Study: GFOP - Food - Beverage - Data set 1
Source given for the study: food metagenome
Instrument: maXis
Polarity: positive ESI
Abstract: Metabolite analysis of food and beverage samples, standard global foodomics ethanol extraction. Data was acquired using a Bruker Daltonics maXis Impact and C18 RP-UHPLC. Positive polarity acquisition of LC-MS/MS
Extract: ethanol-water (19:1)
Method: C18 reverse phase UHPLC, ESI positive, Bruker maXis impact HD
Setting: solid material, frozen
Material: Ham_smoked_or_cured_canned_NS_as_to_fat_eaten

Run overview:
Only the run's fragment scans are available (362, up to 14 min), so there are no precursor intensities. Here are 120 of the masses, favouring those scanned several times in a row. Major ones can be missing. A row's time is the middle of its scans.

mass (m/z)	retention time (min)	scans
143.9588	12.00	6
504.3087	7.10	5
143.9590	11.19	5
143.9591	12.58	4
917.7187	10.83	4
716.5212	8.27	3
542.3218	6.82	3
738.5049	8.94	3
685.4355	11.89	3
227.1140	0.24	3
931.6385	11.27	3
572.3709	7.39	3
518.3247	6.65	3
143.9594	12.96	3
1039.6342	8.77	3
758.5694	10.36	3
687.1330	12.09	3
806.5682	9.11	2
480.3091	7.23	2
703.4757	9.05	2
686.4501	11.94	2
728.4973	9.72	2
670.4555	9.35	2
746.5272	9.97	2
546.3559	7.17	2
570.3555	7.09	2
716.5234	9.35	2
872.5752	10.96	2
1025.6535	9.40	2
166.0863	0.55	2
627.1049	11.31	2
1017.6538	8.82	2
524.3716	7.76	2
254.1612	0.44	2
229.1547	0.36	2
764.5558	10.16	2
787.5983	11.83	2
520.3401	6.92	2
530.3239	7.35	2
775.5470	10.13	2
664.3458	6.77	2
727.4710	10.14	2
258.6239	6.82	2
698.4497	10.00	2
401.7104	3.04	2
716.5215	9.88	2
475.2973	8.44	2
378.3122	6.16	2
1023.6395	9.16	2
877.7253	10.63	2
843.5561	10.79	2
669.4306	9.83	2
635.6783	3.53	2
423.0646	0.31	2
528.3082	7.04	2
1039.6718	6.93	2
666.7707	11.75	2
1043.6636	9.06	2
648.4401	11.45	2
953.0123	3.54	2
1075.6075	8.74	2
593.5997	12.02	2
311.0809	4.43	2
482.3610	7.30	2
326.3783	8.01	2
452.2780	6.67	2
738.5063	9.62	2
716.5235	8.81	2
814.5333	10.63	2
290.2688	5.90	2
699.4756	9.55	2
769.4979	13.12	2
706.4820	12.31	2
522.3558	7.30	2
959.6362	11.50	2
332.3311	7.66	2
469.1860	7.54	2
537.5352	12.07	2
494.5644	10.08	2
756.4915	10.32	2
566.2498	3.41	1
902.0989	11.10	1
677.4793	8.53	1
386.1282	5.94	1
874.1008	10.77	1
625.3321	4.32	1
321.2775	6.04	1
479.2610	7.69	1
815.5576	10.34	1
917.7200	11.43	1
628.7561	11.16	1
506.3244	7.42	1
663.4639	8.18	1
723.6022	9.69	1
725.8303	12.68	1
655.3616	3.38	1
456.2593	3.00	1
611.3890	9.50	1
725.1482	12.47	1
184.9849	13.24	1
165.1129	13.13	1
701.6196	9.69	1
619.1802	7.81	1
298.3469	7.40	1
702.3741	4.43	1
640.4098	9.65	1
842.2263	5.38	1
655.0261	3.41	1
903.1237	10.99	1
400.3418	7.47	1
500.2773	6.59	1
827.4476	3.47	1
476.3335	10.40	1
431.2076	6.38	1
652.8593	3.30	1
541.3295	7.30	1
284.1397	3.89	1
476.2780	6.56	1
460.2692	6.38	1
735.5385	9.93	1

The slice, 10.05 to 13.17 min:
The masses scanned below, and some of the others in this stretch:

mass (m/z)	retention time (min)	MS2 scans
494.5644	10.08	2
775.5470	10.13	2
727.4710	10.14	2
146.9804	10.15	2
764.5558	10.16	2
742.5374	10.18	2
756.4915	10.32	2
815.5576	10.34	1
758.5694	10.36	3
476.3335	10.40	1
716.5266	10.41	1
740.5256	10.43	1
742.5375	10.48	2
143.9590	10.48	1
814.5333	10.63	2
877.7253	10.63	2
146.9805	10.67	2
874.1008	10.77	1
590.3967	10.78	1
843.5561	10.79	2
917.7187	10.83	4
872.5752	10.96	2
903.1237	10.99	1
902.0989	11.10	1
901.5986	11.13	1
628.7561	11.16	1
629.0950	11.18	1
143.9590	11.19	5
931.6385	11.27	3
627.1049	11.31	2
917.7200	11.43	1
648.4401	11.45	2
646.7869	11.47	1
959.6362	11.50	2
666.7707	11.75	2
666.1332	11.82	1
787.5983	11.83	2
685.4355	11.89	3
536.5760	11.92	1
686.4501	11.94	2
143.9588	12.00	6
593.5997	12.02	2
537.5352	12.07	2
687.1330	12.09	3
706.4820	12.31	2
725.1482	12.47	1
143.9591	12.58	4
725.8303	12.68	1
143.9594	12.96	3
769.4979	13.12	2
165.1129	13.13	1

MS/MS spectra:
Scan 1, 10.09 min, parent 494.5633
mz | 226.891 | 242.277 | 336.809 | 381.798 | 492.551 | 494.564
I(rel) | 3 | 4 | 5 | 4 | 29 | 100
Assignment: Reads as inorganic or metal-containing ion. Estimated probability 0.65.

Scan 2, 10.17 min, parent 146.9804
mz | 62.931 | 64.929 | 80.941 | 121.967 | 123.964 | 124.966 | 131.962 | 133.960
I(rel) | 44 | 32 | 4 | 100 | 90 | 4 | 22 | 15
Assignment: Reads as inorganic or metal-containing ion. Estimated probability 0.80.

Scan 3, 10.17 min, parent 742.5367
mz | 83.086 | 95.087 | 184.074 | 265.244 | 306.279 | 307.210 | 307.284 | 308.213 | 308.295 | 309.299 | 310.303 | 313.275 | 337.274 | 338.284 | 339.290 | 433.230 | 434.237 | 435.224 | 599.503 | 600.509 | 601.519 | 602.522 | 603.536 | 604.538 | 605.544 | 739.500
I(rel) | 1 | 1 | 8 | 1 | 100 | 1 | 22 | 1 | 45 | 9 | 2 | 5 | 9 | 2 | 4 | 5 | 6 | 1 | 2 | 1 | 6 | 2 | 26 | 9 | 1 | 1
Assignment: Ion formula probably C41H77NO8P+.

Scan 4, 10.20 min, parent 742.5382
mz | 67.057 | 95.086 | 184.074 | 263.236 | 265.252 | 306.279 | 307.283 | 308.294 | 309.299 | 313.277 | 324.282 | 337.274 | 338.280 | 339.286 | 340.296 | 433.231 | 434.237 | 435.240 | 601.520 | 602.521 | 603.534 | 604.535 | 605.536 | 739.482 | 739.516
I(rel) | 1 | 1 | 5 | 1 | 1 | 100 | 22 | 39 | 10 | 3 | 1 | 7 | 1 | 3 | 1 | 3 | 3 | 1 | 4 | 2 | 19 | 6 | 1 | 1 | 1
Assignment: Ion formula probably C41H77NO8P+.

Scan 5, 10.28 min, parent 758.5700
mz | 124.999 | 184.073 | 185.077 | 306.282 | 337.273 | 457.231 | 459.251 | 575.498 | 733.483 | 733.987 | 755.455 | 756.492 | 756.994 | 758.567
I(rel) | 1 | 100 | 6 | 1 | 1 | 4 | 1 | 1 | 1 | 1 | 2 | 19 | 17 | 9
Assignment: Lipid: PC 34:2 (C42H80NO8P, [M+H]+). Only the total of carbons and double bonds is known.

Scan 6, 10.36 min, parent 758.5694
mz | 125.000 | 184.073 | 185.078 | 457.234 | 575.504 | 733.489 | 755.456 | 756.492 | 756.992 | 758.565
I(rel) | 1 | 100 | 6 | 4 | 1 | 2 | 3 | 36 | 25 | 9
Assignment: [M+H]+ of PC 34:2, C42H80NO8P (rule-based lipid annotation).
Annotated peaks: 184.073 = C5H15NO4P+; 758.565 = C42H81NO8P+ precursor

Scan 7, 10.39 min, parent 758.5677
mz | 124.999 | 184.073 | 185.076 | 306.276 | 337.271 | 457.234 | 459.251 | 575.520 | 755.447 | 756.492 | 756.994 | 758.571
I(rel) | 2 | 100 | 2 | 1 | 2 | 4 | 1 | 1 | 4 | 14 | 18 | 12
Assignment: Level 3: PC 34:2 | C42H80NO8P | [M+H]+.
Annotated peaks: 184.073 = C5H15NO4P+; 758.571 = C42H81NO8P+ precursor

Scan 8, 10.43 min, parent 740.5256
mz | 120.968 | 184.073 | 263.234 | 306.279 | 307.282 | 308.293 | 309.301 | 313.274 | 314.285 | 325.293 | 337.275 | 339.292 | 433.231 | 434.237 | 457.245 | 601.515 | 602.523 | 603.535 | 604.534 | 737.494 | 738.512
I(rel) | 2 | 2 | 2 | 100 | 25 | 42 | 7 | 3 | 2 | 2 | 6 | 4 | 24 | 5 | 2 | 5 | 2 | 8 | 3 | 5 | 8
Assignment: Ion formula probably C41H75NO8P+. This scan alone may not settle the call.

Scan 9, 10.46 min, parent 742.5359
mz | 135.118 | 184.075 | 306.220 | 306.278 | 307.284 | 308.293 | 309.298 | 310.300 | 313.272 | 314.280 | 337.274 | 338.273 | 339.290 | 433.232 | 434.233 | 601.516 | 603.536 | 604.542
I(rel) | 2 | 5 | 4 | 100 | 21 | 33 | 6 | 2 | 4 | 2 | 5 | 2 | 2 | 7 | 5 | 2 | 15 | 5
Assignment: Ion formula probably C41H77NO8P+. This scan alone may not settle the call.

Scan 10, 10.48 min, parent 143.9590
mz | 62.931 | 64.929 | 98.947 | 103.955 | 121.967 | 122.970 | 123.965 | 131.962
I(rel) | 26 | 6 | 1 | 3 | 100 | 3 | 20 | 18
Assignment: Reads as inorganic or metal-containing ion. Estimated probability 0.80.

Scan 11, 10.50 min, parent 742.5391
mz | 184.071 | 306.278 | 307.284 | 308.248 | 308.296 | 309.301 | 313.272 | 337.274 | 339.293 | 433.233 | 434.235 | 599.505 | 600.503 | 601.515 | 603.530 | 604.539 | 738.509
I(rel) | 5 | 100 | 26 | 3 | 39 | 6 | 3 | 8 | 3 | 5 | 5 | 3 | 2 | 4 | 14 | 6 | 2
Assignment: Ion formula probably C41H77NO8P+.

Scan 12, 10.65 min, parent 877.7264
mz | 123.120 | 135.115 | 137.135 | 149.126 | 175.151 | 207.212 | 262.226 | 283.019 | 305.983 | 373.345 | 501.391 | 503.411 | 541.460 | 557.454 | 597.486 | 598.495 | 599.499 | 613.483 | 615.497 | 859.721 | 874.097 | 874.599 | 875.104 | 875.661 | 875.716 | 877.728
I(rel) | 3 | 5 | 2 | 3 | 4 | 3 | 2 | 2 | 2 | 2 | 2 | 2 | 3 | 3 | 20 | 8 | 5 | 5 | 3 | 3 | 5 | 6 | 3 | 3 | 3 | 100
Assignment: Ion formula probably C55H98NaO6+. Estimated probability 0.52.
Annotated peaks: 207.212 = C15H27+; 373.345 = C24H46NaO+; 503.411 = C32H55O4+; 541.460 = C34H62NaO3+; 597.486 = C37H66NaO4+; 598.495 = C37H67NaO4+•; 613.483 = C37H66NaO5+; 615.497 = C37H68NaO5+; 859.721 = C55H96NaO5+; 877.728 = C55H98NaO6+ precursor

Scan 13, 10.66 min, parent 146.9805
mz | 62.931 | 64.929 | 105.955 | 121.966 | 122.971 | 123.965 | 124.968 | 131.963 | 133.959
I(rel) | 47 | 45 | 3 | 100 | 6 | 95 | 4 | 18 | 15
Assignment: Reads as inorganic or metal-containing ion. Estimated probability 0.80.

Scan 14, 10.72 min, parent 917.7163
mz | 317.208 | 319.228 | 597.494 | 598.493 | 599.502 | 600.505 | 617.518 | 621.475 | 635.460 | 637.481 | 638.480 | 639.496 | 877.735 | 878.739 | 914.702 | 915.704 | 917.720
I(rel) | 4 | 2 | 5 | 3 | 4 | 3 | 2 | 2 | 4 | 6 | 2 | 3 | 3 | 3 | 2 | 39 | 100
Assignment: Ion formula probably C57H98NaO7+.

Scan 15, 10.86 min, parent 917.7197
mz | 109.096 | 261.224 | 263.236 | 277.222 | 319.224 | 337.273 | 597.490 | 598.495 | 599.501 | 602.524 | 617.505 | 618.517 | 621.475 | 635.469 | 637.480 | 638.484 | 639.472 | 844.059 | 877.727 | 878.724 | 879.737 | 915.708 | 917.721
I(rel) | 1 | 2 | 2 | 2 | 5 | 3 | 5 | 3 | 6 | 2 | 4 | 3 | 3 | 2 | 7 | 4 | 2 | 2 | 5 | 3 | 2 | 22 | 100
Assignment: Ion formula probably C57H98NaO7+. This scan alone may not settle the call.

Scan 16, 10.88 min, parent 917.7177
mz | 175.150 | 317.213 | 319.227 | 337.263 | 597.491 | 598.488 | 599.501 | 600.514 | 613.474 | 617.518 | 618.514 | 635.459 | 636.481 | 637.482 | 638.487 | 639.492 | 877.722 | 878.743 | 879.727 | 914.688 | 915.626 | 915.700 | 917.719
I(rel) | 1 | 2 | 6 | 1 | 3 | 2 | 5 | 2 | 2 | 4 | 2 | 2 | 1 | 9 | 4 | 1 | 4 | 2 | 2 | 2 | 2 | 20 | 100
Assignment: Ion formula probably C57H98NaO7+.

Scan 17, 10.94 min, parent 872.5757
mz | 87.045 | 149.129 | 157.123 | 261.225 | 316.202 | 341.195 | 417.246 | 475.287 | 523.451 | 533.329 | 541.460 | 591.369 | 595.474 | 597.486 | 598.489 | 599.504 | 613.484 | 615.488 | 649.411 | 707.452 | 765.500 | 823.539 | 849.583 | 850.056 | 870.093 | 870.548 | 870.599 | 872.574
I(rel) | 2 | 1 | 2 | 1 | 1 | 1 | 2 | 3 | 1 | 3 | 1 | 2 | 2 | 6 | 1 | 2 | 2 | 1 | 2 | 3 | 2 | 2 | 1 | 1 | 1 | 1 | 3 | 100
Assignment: Small ions: 157.123 C9H17O2+, 149.129 C6H17N2O2+, 87.045 C4H7O2+.

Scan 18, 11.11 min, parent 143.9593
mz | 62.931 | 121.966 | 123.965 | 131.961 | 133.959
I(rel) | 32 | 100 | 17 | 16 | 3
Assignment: Reads as inorganic or metal-containing ion. Estimated probability 0.80.

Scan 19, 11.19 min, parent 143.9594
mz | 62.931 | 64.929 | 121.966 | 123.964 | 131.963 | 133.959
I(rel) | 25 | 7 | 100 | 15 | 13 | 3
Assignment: Reads as inorganic or metal-containing ion. Estimated probability 0.80.

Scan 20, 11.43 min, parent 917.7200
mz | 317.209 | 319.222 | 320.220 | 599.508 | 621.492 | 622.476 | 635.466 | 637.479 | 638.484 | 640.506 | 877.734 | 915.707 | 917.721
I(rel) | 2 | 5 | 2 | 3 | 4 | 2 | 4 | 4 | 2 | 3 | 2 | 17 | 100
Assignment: Ion formula probably C57H98NaO7+.

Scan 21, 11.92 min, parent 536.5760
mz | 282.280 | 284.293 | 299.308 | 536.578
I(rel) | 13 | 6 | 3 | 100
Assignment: Ion formula probably C36H74NO+. Estimated probability 0.77.
Candidates for C36H73NO [M+H]+, with the chance of each: N-octadecyloctadecan-1-imine oxide, CCCCCCCCCCCCCCCCCC=[N+]([O-])CCCCCCCCCCCCCCCCCC 0.09; N-octadecyloctadecanamide, CCCCCCCCCCCCCCCCCCNC(=O)CCCCCCCCCCCCCCCCC 0.04; none of these 0.87
Annotated peaks: 282.280 = C18H36NO+; 536.578 = C36H74NO+ precursor

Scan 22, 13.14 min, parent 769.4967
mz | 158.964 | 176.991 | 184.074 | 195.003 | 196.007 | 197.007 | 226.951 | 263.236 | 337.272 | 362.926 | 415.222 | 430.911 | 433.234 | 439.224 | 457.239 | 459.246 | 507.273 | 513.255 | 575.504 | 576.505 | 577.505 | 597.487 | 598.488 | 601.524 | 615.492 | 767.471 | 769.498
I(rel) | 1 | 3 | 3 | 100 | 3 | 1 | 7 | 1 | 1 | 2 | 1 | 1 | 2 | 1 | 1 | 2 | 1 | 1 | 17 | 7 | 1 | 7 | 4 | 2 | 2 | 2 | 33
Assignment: Ion C40H75NaO10P+, likely [M+Na]+ of C40H75O10P; structure open. Estimated probability 0.84.
Annotated peaks: 195.003 = C3H9NaO6P+; 769.498 = C40H75NaO10P+ precursor

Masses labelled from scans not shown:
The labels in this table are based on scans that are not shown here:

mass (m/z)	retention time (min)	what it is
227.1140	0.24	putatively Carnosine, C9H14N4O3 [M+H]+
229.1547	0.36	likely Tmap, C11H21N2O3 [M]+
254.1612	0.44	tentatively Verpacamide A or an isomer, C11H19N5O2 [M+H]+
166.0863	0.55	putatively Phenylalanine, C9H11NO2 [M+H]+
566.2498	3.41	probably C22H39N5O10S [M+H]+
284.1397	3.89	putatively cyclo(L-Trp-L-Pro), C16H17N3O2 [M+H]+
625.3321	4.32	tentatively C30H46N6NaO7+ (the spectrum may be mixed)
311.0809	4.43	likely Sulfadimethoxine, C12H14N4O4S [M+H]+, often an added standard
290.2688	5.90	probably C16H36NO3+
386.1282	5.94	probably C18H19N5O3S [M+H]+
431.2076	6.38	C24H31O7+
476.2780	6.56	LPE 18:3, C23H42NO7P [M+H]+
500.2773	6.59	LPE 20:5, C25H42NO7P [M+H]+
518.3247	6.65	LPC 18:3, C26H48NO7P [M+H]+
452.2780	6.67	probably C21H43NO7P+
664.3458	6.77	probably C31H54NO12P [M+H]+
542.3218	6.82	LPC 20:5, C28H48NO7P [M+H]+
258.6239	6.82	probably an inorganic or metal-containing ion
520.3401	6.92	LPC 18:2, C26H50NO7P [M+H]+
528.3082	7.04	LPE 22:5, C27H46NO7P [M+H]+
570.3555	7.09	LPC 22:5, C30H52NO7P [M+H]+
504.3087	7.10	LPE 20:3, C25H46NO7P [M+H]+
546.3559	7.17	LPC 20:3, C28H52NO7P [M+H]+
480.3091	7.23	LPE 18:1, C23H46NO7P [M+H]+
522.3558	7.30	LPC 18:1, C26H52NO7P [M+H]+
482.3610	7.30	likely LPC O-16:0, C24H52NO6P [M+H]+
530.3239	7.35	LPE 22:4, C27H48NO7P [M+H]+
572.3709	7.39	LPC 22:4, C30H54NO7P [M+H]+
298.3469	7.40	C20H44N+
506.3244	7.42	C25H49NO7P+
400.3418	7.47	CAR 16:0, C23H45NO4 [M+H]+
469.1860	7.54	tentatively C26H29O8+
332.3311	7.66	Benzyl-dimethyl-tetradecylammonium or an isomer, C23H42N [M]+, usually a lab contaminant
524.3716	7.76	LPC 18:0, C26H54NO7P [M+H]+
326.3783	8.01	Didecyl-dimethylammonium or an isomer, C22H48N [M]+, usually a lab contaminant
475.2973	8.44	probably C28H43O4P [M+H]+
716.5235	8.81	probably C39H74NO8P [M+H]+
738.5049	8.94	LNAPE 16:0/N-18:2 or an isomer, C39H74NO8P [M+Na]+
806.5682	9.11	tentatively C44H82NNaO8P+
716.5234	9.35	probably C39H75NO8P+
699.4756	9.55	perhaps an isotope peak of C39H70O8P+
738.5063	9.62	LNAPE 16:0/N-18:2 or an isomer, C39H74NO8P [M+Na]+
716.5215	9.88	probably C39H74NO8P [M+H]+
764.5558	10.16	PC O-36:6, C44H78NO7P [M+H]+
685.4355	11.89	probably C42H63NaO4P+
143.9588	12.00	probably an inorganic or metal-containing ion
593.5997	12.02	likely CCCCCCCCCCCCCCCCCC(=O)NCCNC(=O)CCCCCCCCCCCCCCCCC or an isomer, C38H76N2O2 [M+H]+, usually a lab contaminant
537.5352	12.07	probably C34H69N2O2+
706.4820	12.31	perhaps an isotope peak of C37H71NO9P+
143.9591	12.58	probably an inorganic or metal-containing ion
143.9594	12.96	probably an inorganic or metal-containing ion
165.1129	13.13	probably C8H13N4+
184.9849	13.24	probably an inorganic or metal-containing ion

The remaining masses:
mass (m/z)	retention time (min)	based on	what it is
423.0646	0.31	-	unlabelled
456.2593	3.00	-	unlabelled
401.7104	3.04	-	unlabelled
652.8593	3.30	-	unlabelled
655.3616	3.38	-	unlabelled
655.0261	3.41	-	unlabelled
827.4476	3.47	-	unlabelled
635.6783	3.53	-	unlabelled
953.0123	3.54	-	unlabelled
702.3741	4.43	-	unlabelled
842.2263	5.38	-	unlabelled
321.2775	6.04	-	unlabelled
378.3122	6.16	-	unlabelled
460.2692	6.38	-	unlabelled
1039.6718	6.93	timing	probably [2M+H]+ of the molecule that gives 520.3401 (LPC 18:2)
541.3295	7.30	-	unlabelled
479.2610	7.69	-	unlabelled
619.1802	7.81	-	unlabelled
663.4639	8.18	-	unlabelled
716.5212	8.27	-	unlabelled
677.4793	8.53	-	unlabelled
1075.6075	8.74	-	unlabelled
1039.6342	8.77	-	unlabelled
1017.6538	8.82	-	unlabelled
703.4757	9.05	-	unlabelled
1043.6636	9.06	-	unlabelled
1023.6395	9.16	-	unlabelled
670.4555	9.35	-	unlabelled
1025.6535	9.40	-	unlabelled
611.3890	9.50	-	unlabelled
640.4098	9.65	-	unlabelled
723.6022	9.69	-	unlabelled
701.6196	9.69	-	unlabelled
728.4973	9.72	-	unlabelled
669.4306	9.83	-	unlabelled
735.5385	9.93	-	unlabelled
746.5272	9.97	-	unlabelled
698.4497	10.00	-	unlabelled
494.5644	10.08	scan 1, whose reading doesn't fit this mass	unlabelled
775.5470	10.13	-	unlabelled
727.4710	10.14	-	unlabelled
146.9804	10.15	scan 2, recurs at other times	probably an inorganic or metal-containing ion (perhaps background, or a peak's tail)
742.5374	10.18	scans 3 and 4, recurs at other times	tentatively C41H77NO8P+ (perhaps background, or a peak's tail)
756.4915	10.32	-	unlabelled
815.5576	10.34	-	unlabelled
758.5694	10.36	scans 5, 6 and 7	PC 34:2, C42H80NO8P [M+H]+
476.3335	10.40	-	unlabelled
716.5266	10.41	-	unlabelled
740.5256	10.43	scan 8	tentatively C41H75NO8P+
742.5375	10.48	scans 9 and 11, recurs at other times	tentatively C41H77NO8P+ (perhaps background, or a peak's tail)
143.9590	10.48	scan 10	probably an inorganic or metal-containing ion
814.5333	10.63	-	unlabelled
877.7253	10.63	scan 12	tentatively C55H98NaO6+
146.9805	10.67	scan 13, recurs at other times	probably an inorganic or metal-containing ion (perhaps background, or a peak's tail)
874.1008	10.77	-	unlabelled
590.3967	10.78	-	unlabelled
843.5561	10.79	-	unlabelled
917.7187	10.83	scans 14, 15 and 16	tentatively C57H98NaO7+
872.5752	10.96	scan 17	unlabelled
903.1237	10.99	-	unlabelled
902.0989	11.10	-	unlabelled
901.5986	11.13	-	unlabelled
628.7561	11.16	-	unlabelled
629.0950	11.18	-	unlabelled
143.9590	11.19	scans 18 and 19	probably an inorganic or metal-containing ion
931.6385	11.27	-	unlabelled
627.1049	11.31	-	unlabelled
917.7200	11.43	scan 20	tentatively C57H98NaO7+
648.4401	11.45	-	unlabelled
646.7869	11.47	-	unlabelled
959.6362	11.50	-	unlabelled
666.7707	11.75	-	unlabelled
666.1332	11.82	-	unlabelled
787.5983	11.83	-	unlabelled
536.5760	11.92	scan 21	tentatively C36H74NO+
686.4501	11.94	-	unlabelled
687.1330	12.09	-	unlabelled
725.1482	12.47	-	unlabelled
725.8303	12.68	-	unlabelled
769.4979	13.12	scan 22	probably C40H75O10P [M+Na]+

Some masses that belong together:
- At 6.92 min, 2 masses probably come from one molecule, LPC 18:2 (C26H50NO7P): 520.3401 [M+H]+ and 1039.6718 [2M+H]+.